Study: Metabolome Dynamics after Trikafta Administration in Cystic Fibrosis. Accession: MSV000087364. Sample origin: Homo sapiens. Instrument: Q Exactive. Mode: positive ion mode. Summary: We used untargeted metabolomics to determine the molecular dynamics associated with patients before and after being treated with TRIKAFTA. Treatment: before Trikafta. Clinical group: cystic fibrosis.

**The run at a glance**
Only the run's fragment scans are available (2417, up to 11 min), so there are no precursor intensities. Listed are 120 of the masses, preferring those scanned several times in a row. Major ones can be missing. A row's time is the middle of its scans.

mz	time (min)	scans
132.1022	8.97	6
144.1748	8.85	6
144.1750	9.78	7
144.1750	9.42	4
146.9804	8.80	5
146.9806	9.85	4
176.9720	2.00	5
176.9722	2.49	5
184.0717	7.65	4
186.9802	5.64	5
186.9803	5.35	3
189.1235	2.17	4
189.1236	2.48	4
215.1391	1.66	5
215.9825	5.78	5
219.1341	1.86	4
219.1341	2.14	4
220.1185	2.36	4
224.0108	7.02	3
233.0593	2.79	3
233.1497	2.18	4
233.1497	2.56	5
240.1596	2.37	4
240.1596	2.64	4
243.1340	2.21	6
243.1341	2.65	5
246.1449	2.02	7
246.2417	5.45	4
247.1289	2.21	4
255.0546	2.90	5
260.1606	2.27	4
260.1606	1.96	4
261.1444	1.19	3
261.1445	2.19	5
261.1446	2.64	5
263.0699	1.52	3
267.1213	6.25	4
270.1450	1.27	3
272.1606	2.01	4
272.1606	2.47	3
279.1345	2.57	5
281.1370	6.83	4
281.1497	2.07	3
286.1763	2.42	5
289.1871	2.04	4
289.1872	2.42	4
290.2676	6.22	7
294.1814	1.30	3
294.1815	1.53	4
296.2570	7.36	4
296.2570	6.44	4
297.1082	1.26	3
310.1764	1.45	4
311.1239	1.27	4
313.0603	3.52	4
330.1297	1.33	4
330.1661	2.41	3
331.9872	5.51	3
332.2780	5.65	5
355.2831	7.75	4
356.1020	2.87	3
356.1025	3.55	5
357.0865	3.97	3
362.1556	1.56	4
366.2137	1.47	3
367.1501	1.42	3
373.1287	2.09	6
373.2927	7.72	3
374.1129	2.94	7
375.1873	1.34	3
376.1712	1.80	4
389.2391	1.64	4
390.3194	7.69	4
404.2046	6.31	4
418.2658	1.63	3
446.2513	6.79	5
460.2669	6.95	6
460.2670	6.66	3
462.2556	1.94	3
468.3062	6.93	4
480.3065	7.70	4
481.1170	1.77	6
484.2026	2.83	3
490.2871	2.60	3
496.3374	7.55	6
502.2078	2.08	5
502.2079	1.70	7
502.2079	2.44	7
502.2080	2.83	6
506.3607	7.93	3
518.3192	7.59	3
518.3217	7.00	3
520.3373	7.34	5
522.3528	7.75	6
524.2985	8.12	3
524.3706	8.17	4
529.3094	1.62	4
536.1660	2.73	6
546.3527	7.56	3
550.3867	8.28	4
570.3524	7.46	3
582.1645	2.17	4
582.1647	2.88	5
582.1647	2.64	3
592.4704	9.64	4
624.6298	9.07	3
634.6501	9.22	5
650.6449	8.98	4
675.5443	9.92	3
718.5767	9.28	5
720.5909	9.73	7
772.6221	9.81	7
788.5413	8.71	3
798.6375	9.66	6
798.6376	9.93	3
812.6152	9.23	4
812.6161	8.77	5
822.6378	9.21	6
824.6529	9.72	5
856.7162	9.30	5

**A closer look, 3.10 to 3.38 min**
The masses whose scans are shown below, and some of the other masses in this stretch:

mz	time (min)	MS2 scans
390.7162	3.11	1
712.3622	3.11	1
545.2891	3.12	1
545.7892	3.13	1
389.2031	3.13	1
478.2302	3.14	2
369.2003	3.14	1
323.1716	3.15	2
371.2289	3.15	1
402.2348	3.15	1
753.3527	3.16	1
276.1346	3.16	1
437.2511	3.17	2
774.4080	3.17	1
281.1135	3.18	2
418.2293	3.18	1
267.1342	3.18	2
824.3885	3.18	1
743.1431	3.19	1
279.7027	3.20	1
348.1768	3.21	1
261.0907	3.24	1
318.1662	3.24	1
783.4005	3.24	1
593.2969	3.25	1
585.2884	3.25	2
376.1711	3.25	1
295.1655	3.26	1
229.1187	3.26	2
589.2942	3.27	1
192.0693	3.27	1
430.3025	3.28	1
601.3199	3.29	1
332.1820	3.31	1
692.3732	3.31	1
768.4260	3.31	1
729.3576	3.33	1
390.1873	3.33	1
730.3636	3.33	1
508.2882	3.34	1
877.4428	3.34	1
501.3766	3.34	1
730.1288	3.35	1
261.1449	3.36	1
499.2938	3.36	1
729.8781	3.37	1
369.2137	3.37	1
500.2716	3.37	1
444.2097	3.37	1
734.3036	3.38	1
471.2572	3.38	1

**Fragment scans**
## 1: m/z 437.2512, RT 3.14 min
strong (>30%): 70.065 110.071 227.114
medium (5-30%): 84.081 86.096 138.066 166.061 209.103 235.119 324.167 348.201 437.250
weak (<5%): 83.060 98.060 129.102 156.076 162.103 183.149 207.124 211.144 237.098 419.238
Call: Likely formula C20H32N6O5 ([M+H]+, ion C20H33N6O5+). (p = 0.99). Likely class: Polypeptides.
Possible structures for C20H32N6O5 [M+H]+ (probability):
  CC(C)CC(N)C(=O)N1CCCC1C(=O)NC(Cc1cnc[nH]1)C(=O)NC(C)C(=O)O (in silico): 7%
  CCC(C)C(N)C(=O)N1CCCC1C(=O)NC(Cc1cnc[nH]1)C(=O)NC(C)C(=O)O (in silico): 6%
  something else: 87%
Annotated peaks:
  70.065 C4H8N+
  84.081 C5H10N+
  86.096 C5H12N+
  110.071 C5H8N3+
  129.102 C6H13N2O+
  138.066 C6H8N3O+
  156.076 C6H10N3O2+
  162.103 C9H12N3+
  166.061 C7H8N3O2+
  183.149 C10H19N2O+
  209.103 C9H13N4O2+
  227.114 C9H15N4O3+
  235.119 C11H15N4O2+
  324.167 C14H22N5O4+ (loss of C6H11NO)
  348.201 C17H26N5O3+ (loss of C3H7NO2)
  437.250 precursor

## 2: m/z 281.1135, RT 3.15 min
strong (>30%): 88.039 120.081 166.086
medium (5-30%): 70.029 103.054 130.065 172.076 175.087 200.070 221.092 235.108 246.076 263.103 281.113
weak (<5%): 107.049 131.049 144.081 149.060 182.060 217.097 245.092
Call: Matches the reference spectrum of Asp-Phe. Formula C13H16N2O5, ion [M+H]+, structure NC(CC(=O)O)C(=O)NC(Cc1ccccc1)C(=O)O. Compound class: Organic acids and derivatives > Carboxylic acids and derivatives.
Annotated peaks:
  70.029 C3H4NO+
  88.039 C3H6NO2+ (loss of C10H11NO3)
  103.054 C8H7+ (loss of C5H10N2O5)
  107.049 C7H7O+ (loss of C6H10N2O4)
  120.081 C8H10N+ phenylalanine immonium
  130.065 C9H8N+ (loss of C4H9NO5)
  131.049 C9H7O+ (loss of C4H10N2O4)
  144.081 C10H10N+ (loss of C3H7NO5)
  149.060 C9H9O2+ (*C(Cc1ccccc1)C(=O)O)
  166.086 C9H12NO2+ (*NC(Cc1ccccc1)C(=O)O)
  172.076 C11H10NO+ (loss of C2H7NO4)
  175.087 C10H11N2O+ (loss of C3H6O4)
  182.060 C12H8NO+
  200.070 C12H10NO2+
  217.097 C12H13N2O2+ (loss of CH2O2 + H2O)
  221.092 C11H13N2O3+ (*C(N)C(=O)NC(Cc1ccccc1)C(=O)O)
  235.108 C12H15N2O3+ (loss of CH2O2)
  245.092 C13H13N2O3+ (loss of 2 H2O)
  246.076 C13H12NO4+ (loss of H2O + NH3)
  263.103 C13H15N2O4+ (loss of H2O)
  281.113 precursor

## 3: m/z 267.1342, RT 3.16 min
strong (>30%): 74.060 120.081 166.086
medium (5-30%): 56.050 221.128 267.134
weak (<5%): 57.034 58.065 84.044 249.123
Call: Putatively H-Thr-Phe-OH (C13H18N2O4, [M+H]+): CC(O)C(N)C(=O)NC(Cc1ccccc1)C(=O)O. (Organic acids and derivatives > Carboxylic acids and derivatives).
Annotated peaks:
  56.050 C3H6N+
  57.034 C3H5O+
  58.065 C3H8N+
  74.060 C3H8NO+ (loss of C10H11NO3)
  84.044 C4H6NO+ (loss of C9H13NO3)
  120.081 C8H10N+ phenylalanine immonium
  166.086 C9H12NO2+ (*NC(Cc1ccccc1)C(=O)O)
  221.128 C12H17N2O2+ (loss of CH2O2)
  249.123 C13H17N2O3+ (loss of H2O)
  267.134 precursor

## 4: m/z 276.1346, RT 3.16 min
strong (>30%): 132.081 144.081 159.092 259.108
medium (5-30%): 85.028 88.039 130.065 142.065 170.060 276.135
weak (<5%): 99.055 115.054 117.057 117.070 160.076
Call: Composition C14H18N3O3+; not identified further. (p = 1.00). Likely class: Carboxylic acids and derivatives.
Annotated peaks:
  85.028 C4H5O2+ (loss of C10H13N3O)
  88.039 C3H6NO2+ (loss of C11H12N2O)
  130.065 C9H8N+ (loss of C5H10N2O3)
  132.081 C9H10N+ (loss of C5H8N2O3)
  142.065 C10H8N+ (loss of C4H10N2O3)
  144.081 C10H10N+ (loss of C4H8N2O3)
  159.092 C10H11N2+ (loss of C4H7NO3)
  170.060 C11H8NO+ (loss of C3H10N2O2)
  259.108 C14H15N2O3+ (loss of NH3)
  276.135 precursor

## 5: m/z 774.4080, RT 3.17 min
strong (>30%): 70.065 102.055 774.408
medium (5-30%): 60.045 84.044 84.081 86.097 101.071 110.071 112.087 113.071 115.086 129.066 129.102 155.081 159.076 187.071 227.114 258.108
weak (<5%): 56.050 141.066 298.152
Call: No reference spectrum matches. No confident formula. Low-mass fragments fit 115.086 C5H11N2O+, 113.071 C5H9N2O+, 102.055 C4H8NO2+, 101.071 C4H9N2O+, 86.097 C5H12N+, 84.081 C5H10N+, 84.044 C4H6NO+, 70.065 C4H8N+, 60.045 C2H6NO+, 56.050 C3H6N+. Commonly read as 86.097 (leucine or isoleucine immonium), 84.081 (lysine or pipecolate immonium), 84.044 (glutamate or glutamine fragment), though other structures fit.

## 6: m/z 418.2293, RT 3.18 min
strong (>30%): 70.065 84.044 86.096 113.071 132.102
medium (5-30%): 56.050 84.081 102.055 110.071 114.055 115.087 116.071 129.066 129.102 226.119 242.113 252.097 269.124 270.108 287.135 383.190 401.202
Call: Likely formula C17H31N5O7 ([M+H]+, ion C17H32N5O7+). (p = 1.00). Likely class: Carboxylic acids and derivatives.
Annotated peaks:
  56.050 C3H6N+
  70.065 C4H8N+
  84.044 C4H6NO+
  84.081 C5H10N+
  86.096 C5H12N+
  102.055 C4H8NO2+
  110.071 C5H8N3+
  113.071 C5H9N2O+
  114.055 C5H8NO2+
  115.087 C5H11N2O+
  116.071 C5H10NO2+
  129.066 C5H9N2O2+
  129.102 C6H13N2O+
  132.102 C6H14NO2+
  226.119 C10H16N3O3+ (loss of C7H16N2O4)
  242.113 C10H16N3O4+ (loss of C7H16N2O3)
  269.124 C11H17N4O4+ (loss of C6H15NO3)
  270.108 C11H16N3O5+ (loss of C6H16N2O2)
  287.135 C11H19N4O5+ (loss of C6H13NO2)
  383.190 C17H27N4O6+ (loss of H2O + NH3)
  401.202 C17H29N4O7+ (loss of NH3)

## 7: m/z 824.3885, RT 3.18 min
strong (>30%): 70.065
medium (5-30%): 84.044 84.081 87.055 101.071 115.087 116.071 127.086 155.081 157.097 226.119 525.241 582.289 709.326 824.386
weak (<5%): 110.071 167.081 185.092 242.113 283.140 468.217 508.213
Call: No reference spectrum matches. No confident formula. Low-mass fragments fit 116.071 C5H10NO2+, 115.087 C5H11N2O+, 101.071 C4H9N2O+, 87.055 C3H7N2O+, 84.081 C5H10N+, 84.044 C4H6NO+, 70.065 C4H8N+. Commonly read as 70.065 (proline immonium), though other structures fit.

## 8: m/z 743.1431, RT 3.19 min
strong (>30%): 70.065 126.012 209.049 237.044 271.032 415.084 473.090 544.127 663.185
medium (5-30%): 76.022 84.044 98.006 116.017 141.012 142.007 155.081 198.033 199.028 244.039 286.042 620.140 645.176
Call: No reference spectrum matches. No confident formula. Low-mass fragments fit 84.044 C4H6NO+, 70.065 C4H8N+. Commonly read as 70.065 (proline immonium), though other structures fit.

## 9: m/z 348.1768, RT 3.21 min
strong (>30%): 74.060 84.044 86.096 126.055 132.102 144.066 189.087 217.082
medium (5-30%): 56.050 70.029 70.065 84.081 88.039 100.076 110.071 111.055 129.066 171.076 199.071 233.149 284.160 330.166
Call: Likely formula C14H25N3O7 ([M+H]+, ion C14H26N3O7+). (p = 1.00).
Possible structures for C14H25N3O7 [M+H]+ (probability):
  Asp-Thr-Leu, CC(C)CC(NC(=O)C(NC(=O)C(N)CC(=O)O)C(C)O)C(=O)O: 10%
  Asp-Thr-Ile, CCC(C)C(NC(=O)C(NC(=O)C(N)CC(=O)O)C(C)O)C(=O)O: 8%
  something else: 82%
Annotated peaks:
  56.050 C3H6N+
  70.029 C3H4NO+
  70.065 C4H8N+
  74.060 C3H8NO+
  84.044 C4H6NO+
  84.081 C5H10N+
  86.096 C5H12N+
  88.039 C3H6NO2+
  100.076 C5H10NO+
  110.071 C5H8N3+
  111.055 C5H7N2O+
  126.055 C6H8NO2+
  129.066 C5H9N2O2+
  132.102 C6H14NO2+
  144.066 C6H10NO3+
  171.076 C7H11N2O3+ (loss of C7H15NO4)
  189.087 C7H13N2O4+ (loss of C7H13NO3)
  199.071 C8H11N2O4+ (loss of C6H15NO3)
  217.082 C8H13N2O5+ (loss of C6H13NO2)
  233.149 C10H21N2O4+ (loss of C4H5NO3)
  284.160 C13H22N3O4+ (loss of CH2O2 + H2O)
  330.166 C14H24N3O6+ (loss of H2O)

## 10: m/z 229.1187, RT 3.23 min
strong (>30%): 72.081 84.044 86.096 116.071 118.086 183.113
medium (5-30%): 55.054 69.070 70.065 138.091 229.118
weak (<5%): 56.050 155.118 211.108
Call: Likely formula C10H16N2O4 ([M+H]+, ion C10H17N2O4+). (p = 0.89). Likely class: Carboxylic acids and derivatives.
Possible structures for C10H16N2O4 [M+H]+ (probability):
  Pyroglutamylvaline, CC(C)C(NC(=O)C1CCC(=O)N1)C(=O)O: 24%
  Hydroxyprolyl-Proline, O=C(O)C1CCCN1C(=O)C1CC(O)CN1: 3%
  CC(C)C(N)C(=O)N1C(=O)CCC1C(=O)O: 3%
  something else: 70%
Annotated peaks:
  55.054 C4H7+ (loss of C6H10N2O4)
  69.070 C5H9+ (loss of C5H8N2O4)
  70.065 C4H8N+ (loss of C6H9NO4)
  72.081 C4H10N+ (loss of C6H7NO4)
  84.044 C4H6NO+ (loss of C6H11NO3)
  86.096 C5H12N+ (loss of C5H5NO4)
  116.071 C5H10NO2+ (loss of C5H7NO2)
  118.086 C5H12NO2+ (loss of C5H5NO2)
  138.091 C8H12NO+ (loss of C2H5NO3)
  183.113 C9H15N2O2+ (loss of CH2O2)
  229.118 precursor

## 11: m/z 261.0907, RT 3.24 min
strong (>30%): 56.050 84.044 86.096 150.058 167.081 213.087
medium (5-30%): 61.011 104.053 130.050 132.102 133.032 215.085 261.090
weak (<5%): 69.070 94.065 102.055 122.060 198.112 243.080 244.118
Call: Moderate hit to PyroGlu-Met, CSCCC(NC(=O)C1CCC(=O)N1)C(=O)O; C10H16N2O4S as [M+H]+. The formula is firmer than the structure. Class: Organic acids and derivatives > Carboxylic acids and derivatives.
Annotated peaks:
  84.044 C4H6NO+ (loss of C6H11NO3S)
  86.096 C5H12N+ (loss of C5H5NO4S)
  94.065 C6H8N+ (loss of C4H9NO4S)
  102.055 C4H8NO2+ (loss of C6H9NO2S)
  104.053 C4H10NS+ (loss of C6H7NO4)
  122.060 C7H8NO+ (loss of C3H9NO3S)
  130.050 C5H8NO3+ (loss of C5H9NOS)
  132.102 C6H14NO2+ (loss of C4H3NO2S)
  133.032 C5H9O2S+ (loss of C5H8N2O2)
  150.058 C5H12NO2S+ (loss of C5H5NO2)
  167.081 C8H11N2O2+ (loss of C2H6O2S)
  198.112 C10H16NO3+ (loss of HNOS)
  213.087 C9H13N2O4+ (loss of CH4S)
  215.085 C9H15N2O2S+ (loss of CH2O2)
  243.080 C10H15N2O3S+ (loss of H2O)
  261.090 precursor

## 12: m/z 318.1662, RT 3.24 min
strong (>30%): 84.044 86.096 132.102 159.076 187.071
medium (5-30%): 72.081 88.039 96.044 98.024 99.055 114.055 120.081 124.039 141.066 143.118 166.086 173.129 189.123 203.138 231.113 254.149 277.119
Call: Likely formula C13H23N3O6 ([M+H]+, ion C13H24N3O6+). (p = 0.95). Likely class: Carboxylic acids and derivatives.
Possible structures for C13H23N3O6 [M+H]+ (probability):
  Glu-Gly-Leu, CC(C)CC(NC(=O)CNC(=O)C(N)CCC(=O)O)C(=O)O: 16%
  Glu-Gly-Ile, CCC(C)C(NC(=O)CNC(=O)C(N)CCC(=O)O)C(=O)O: 8%
  something else: 76%
Annotated peaks:
  72.081 C4H10N+
  84.044 C4H6NO+
  86.096 C5H12N+
  88.039 C3H6NO2+
  96.044 C5H6NO+
  98.024 C4H4NO2+
  99.055 C4H7N2O+
  114.055 C5H8NO2+
  120.081 C8H10N+ (loss of C5H14N2O6)
  124.039 C6H6NO2+ (loss of C7H18N2O4)
  132.102 C6H14NO2+ (loss of C7H10N2O4)
  141.066 C6H9N2O2+ (loss of C7H15NO4)
  143.118 C7H15N2O+ (loss of C6H9NO5)
  159.076 C6H11N2O3+ (loss of C7H13NO3)
  166.086 C9H12NO2+ (loss of C4H12N2O4)
  173.129 C8H17N2O2+ (loss of C5H7NO4)
  187.071 C7H11N2O4+ (loss of C6H13NO2)
  189.123 C8H17N2O3+ (loss of C5H7NO3)
  203.138 C9H19N2O3+ (loss of C4H5NO3)
  254.149 C12H20N3O3+ (loss of CH2O2 + H2O)

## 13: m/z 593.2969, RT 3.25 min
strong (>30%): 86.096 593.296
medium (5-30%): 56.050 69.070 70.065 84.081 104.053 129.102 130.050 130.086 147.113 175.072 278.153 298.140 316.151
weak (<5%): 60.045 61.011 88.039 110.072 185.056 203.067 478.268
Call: Composition C24H45N6O9S+; not identified further. (p = 0.99). Likely class: Polypeptides.
Annotated peaks:
  56.050 C3H6N+
  69.070 C5H9+
  70.065 C4H8N+
  84.081 C5H10N+
  86.096 C5H12N+
  104.053 C4H10NS+
  129.102 C6H13N2O+
  130.050 C5H8NO3+
  130.086 C6H12NO2+
  147.113 C6H15N2O2+
  593.296 precursor

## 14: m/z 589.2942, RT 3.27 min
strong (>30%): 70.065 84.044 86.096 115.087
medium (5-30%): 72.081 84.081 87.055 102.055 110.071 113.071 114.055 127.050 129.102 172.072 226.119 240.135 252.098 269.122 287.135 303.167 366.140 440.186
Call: Likely formula C23H40N8O10 ([M+H]+, ion C23H41N8O10+). (p = 0.99).
Annotated peaks:
  70.065 C4H8N+
  72.081 C4H10N+
  84.044 C4H6NO+
  84.081 C5H10N+
  86.096 C5H12N+
  87.055 C3H7N2O+
  102.055 C4H8NO2+
  110.071 C5H8N3+
  113.071 C5H9N2O+
  114.055 C5H8NO2+
  115.087 C5H11N2O+
  127.050 C5H7N2O2+
  129.102 C6H13N2O+
  172.072 C6H10N3O3+
  226.119 C10H16N3O3+
  240.135 C11H18N3O3+

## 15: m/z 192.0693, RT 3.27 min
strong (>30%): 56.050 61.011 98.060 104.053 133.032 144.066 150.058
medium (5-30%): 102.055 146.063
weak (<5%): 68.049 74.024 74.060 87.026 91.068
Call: Neutral formula C7H13NO3S ([M+H]+); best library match N-acetyl-dl-methionine, SMILES CSCCC(NC(C)=O)C(=O)O. The isomer CCCC(=O)NC(CS)C(=O)O fits about as well. (Carboxylic acids and derivatives).
Annotated peaks:
  56.050 C3H6N+ (loss of C4H8O3S)
  61.011 C2H5S+ (loss of C5H9NO3)
  68.049 C4H6N+ (loss of C3H8O3S)
  74.024 C2H4NO2+ (loss of C5H10OS)
  74.060 C3H8NO+ (loss of C4H6O2S)
  87.026 C4H7S+ (loss of C3H7NO3)
  98.060 C5H8NO+ (loss of C2H6O2S)
  102.055 C4H8NO2+ (loss of C3H6OS)
  104.053 C4H10NS+ (loss of C3H4O3)
  133.032 C5H9O2S+ (loss of C2H5NO)
  144.066 C6H10NO3+ (loss of CH4S)
  146.063 C6H12NOS+ (loss of CH2O2)
  150.058 C5H12NO2S+ (loss of C2H2O)

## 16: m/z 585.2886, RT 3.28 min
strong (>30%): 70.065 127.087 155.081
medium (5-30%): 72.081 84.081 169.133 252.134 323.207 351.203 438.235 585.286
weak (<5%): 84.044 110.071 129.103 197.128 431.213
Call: Likely formula C25H40N6O10 ([M+H]+, ion C25H41N6O10+). (p = 0.96). Likely class: Polypeptides.
Possible structures for C25H40N6O10 [M+H]+ (probability):
  CC(C)C(NC(=O)C1CCCN1C(=O)C1CCCN1C(=O)CN)C(=O)NC(CO)C(=O)NC(CCC(=O)O)C(=O)O (in silico): 21%
  something else: 79%
Annotated peaks:
  70.065 C4H8N+
  72.081 C4H10N+
  84.081 C5H10N+
  127.087 C6H11N2O+
  155.081 C7H11N2O2+
  169.133 C9H17N2O+
  252.134 C12H18N3O3+
  585.286 precursor

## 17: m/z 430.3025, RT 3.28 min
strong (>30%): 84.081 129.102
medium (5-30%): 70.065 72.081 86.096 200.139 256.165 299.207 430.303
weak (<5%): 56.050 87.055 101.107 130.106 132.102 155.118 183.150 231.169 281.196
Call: Likely formula C20H39N5O5 ([M+H]+, ion C20H40N5O5+). (p = 0.99).
Annotated peaks:
  70.065 C4H8N+
  72.081 C4H10N+
  84.081 C5H10N+
  86.096 C5H12N+
  129.102 C6H13N2O+
  200.139 C9H18N3O2+
  256.165 C12H22N3O3+ (loss of C8H18N2O2)
  281.196 C14H25N4O2+ (loss of C6H15NO3)
  299.207 C14H27N4O3+ (loss of C6H13NO2)
  430.303 precursor

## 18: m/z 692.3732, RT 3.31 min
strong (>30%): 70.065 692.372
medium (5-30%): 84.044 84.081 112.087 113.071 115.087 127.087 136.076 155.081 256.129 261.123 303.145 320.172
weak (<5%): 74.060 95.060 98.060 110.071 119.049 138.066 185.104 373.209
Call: Likely formula C31H49N9O9 ([M+H]+, ion C31H50N9O9+). (p = 0.91). Likely class: Polypeptides.
Possible structures for C31H49N9O9 [M+H]+ (probability):
  CC(C)C(NC(=O)C(NC(=O)CNC(=O)C1CCCN1C(=O)C(CCCNC(=N)N)NC(=O)C(N)Cc1ccc(O)cc1)C(C)O)C(=O)O (in silico): 14%
  something else: 86%
Annotated peaks:
  70.065 C4H8N+
  84.044 C4H6NO+
  84.081 C5H10N+
  95.060 C5H7N2+
  98.060 C5H8NO+
  112.087 C5H10N3+
  113.071 C5H9N2O+
  115.087 C5H11N2O+
  127.087 C6H11N2O+
  136.076 C8H10NO+
  138.066 C6H8N3O+
  155.081 C7H11N2O2+
  692.372 precursor

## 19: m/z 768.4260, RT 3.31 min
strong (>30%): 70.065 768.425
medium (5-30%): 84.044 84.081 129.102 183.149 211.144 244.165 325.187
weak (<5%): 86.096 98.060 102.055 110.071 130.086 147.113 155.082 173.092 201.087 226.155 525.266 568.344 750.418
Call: Tentatively CC(C)CC(NC(=O)C1CCCN1C(=O)C(C)NC(=O)C(N)CCC(=O)O)C(=O)NC(CC(N)=O)C(=O)N1CCCC1C(=O)NC(CCCCN)C(=O)O or a related isomer (C34H57N9O11, [M+H]+). (p = 0.51). Likely class: Polypeptides.
Possible structures for C34H57N9O11 [M+H]+ (probability):
  CC(C)CC(NC(=O)C1CCCN1C(=O)C(C)NC(=O)C(N)CCC(=O)O)C(=O)NC(CC(N)=O)C(=O)N1CCCC1C(=O)NC(CCCCN)C(=O)O: 21%
  something else: 79%
Annotated peaks:
  70.065 C4H8N+
  84.044 C4H6NO+
  84.081 C5H10N+
  129.102 C6H13N2O+
  147.113 C6H15N2O2+
  183.149 C10H19N2O+
  211.144 C11H19N2O2+
  244.165 C11H22N3O3+
  768.425 precursor

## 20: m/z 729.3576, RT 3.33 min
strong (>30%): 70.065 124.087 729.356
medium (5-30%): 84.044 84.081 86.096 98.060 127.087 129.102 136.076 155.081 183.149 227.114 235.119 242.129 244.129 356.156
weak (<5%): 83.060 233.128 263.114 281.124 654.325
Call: Likely formula C34H48N8O10 ([M+H]+, ion C34H49N8O10+). (p = 0.80). Likely class: Polypeptides.
Annotated peaks:
  70.065 C4H8N+
  83.060 C4H7N2+
  84.044 C4H6NO+
  84.081 C5H10N+
  86.096 C5H12N+
  98.060 C5H8NO+
  124.087 C6H10N3+
  127.087 C6H11N2O+
  129.102 C6H13N2O+
  136.076 C8H10NO+
  155.081 C7H11N2O2+
  183.149 C10H19N2O+
  233.128 C13H17N2O2+
  242.129 C14H16N3O+
  654.325 C32H44N7O8+ (loss of C2H5NO2)
  729.356 precursor

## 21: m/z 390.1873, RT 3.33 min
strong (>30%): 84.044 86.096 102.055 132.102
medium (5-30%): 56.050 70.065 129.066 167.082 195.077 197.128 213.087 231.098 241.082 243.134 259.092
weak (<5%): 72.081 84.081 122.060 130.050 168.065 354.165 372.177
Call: Tentatively Glu-Glu-Leu, CC(C)CC(NC(=O)C(CCC(=O)O)NC(=O)C(N)CCC(=O)O)C(=O)O or a related isomer (C16H27N3O8, [M+H]+). (p = 0.52). Likely class: Polypeptides. This scan alone may not settle the call.
Possible structures for C16H27N3O8 [M+H]+ (probability):
  Glu-Glu-Leu, CC(C)CC(NC(=O)C(CCC(=O)O)NC(=O)C(N)CCC(=O)O)C(=O)O: 27%
  Glu-Glu-Ile, CCC(C)C(NC(=O)C(CCC(=O)O)NC(=O)C(N)CCC(=O)O)C(=O)O: 5%
  something else: 68%
Annotated peaks:
  56.050 C3H6N+
  70.065 C4H8N+
  72.081 C4H10N+
  84.044 C4H6NO+
  86.096 C5H12N+
  102.055 C4H8NO2+
  129.066 C5H9N2O2+
  132.102 C6H14NO2+
  167.082 C8H11N2O2+
  195.077 C9H11N2O3+ (loss of C7H17NO5)
  197.128 C10H17N2O2+ (loss of C6H11NO6)
  213.087 C9H13N2O4+ (loss of C7H15NO4)
  231.098 C9H15N2O5+ (loss of C7H13NO3)
  241.082 C10H13N2O5+ (loss of C6H15NO3)
  243.134 C11H19N2O4+ (loss of C5H9NO4)
  259.092 C10H15N2O6+ (loss of C6H13NO2)
  354.165 C16H24N3O6+ (loss of 2 H2O)

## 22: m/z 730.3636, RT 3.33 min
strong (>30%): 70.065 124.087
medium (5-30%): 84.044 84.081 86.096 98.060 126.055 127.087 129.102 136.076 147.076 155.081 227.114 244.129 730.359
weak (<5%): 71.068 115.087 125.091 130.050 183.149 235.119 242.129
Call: Ion formula probably C34H49N8O10+. What was isolated is the M+1 isotope of that ion. (p = 0.71)

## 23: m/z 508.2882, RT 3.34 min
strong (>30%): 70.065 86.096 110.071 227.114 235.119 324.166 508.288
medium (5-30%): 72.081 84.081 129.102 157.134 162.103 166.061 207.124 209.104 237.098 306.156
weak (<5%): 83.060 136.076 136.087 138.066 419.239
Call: Likely formula C23H37N7O6 ([M+H]+, ion C23H38N7O6+). (p = 0.92). Likely class: Polypeptides.
Possible structures for C23H37N7O6 [M+H]+ (probability):
  CC(C)CC(NC(=O)C(C)N)C(=O)N1CCCC1C(=O)NC(Cc1c[nH]cn1)C(=O)NC(C)C(=O)O: 28%
  CCC(C)C(NC(=O)C(C)N)C(=O)N1CCCC1C(=O)NC(Cc1cnc[nH]1)C(=O)NC(C)C(=O)O (in silico): 8%
  something else: 64%
Annotated peaks:
  70.065 C4H8N+
  72.081 C4H10N+
  84.081 C5H10N+
  86.096 C5H12N+
  110.071 C5H8N3+
  129.102 C6H13N2O+
  136.076 C8H10NO+
  136.087 C7H10N3+
  138.066 C6H8N3O+
  157.134 C8H17N2O+
  162.103 C9H12N3+
  166.061 C7H8N3O2+
  227.114 C9H15N4O3+
  237.098 C10H13N4O3+
  306.156 C14H20N5O3+
  324.166 C14H22N5O4+ (loss of C9H16N2O2)
  419.239 C20H31N6O4+ (loss of C3H7NO2)
  508.288 precursor

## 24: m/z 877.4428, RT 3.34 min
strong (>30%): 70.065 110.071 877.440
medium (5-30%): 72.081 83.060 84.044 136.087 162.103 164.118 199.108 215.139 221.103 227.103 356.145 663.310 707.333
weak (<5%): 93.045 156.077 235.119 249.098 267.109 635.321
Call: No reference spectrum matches. No confident formula. Low-mass fragments fit 84.044 C4H6NO+, 83.060 C4H7N2+, 72.081 C4H10N+, 70.065 C4H8N+. Commonly read as 70.065 (proline immonium), though other structures fit.

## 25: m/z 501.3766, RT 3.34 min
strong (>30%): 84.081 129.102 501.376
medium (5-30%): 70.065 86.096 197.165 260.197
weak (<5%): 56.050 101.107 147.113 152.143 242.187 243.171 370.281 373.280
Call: Likely formula C24H48N6O5 ([M+H]+, ion C24H49N6O5+). (p = 0.95). Likely class: Polypeptides.
Annotated peaks:
  70.065 C4H8N+
  84.081 C5H10N+
  86.096 C5H12N+
  101.107 C5H13N2+
  129.102 C6H13N2O+
  147.113 C6H15N2O2+
  197.165 C11H21N2O+
  260.197 C12H26N3O3+
  370.281 C18H36N5O3+ (loss of C6H13NO2)
  501.376 precursor

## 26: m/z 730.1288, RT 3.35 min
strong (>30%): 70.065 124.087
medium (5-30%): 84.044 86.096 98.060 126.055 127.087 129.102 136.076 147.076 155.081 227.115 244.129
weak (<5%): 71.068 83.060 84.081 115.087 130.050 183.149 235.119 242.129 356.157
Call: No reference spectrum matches. No confident formula. Low-mass fragments fit 86.096 C5H12N+, 84.044 C4H6NO+, 70.065 C4H8N+. Commonly read as 70.065 (proline immonium), though other structures fit.

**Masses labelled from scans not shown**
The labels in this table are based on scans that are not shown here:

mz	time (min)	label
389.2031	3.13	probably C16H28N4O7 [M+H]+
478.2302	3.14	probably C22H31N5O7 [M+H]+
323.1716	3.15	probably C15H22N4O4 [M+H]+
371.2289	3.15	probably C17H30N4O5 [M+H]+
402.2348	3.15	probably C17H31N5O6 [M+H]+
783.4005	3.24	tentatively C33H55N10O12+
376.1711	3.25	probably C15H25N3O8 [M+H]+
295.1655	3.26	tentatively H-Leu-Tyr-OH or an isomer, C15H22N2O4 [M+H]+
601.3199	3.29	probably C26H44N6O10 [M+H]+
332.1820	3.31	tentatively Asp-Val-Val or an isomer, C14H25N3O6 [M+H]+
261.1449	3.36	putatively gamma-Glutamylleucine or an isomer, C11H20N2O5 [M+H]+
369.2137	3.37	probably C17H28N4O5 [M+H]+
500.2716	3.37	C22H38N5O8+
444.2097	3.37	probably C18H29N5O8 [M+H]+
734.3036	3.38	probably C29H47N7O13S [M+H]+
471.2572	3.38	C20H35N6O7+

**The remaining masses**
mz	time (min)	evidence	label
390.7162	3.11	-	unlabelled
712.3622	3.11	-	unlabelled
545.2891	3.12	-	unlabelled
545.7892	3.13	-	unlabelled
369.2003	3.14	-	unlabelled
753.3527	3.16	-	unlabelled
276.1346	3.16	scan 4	C14H18N3O3+
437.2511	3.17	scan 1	probably C20H32N6O5 [M+H]+
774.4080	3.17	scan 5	unlabelled
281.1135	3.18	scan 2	putatively Asp-Phe, C13H16N2O5 [M+H]+
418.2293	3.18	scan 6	probably C17H31N5O7 [M+H]+
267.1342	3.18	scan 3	putatively H-Thr-Phe-OH, C13H18N2O4 [M+H]+
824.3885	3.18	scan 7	unlabelled
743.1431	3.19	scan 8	unlabelled
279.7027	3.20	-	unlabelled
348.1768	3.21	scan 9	probably C14H25N3O7 [M+H]+
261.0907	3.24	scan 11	tentatively PyroGlu-Met or an isomer, C10H16N2O4S [M+H]+
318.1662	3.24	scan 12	probably C13H23N3O6 [M+H]+
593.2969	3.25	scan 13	C24H45N6O9S+
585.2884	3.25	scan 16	probably C25H40N6O10 [M+H]+
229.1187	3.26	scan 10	probably C10H16N2O4 [M+H]+
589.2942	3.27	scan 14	probably C23H40N8O10 [M+H]+
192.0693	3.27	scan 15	putatively N-acetyl-dl-methionine or an isomer, C7H13NO3S [M+H]+
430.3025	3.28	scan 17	probably C20H39N5O5 [M+H]+
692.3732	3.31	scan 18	probably C31H49N9O9 [M+H]+
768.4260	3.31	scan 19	tentatively CC(C)CC(NC(=O)C1CCCN1C(=O)C(C)NC(=O)C(N)CCC(=O)O)C(=O)NC(CC(N)=O)C(=O)N1CCCC1C(=O)NC(CCCCN)C(=O)O or an isomer, C34H57N9O11 [M+H]+
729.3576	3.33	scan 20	probably C34H48N8O10 [M+H]+
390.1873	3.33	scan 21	tentatively Glu-Glu-Leu or an isomer, C16H27N3O8 [M+H]+
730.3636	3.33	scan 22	perhaps an isotope peak of C34H49N8O10+
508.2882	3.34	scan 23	probably C23H37N7O6 [M+H]+
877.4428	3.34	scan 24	unlabelled
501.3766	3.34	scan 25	probably C24H48N6O5 [M+H]+
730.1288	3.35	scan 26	unlabelled
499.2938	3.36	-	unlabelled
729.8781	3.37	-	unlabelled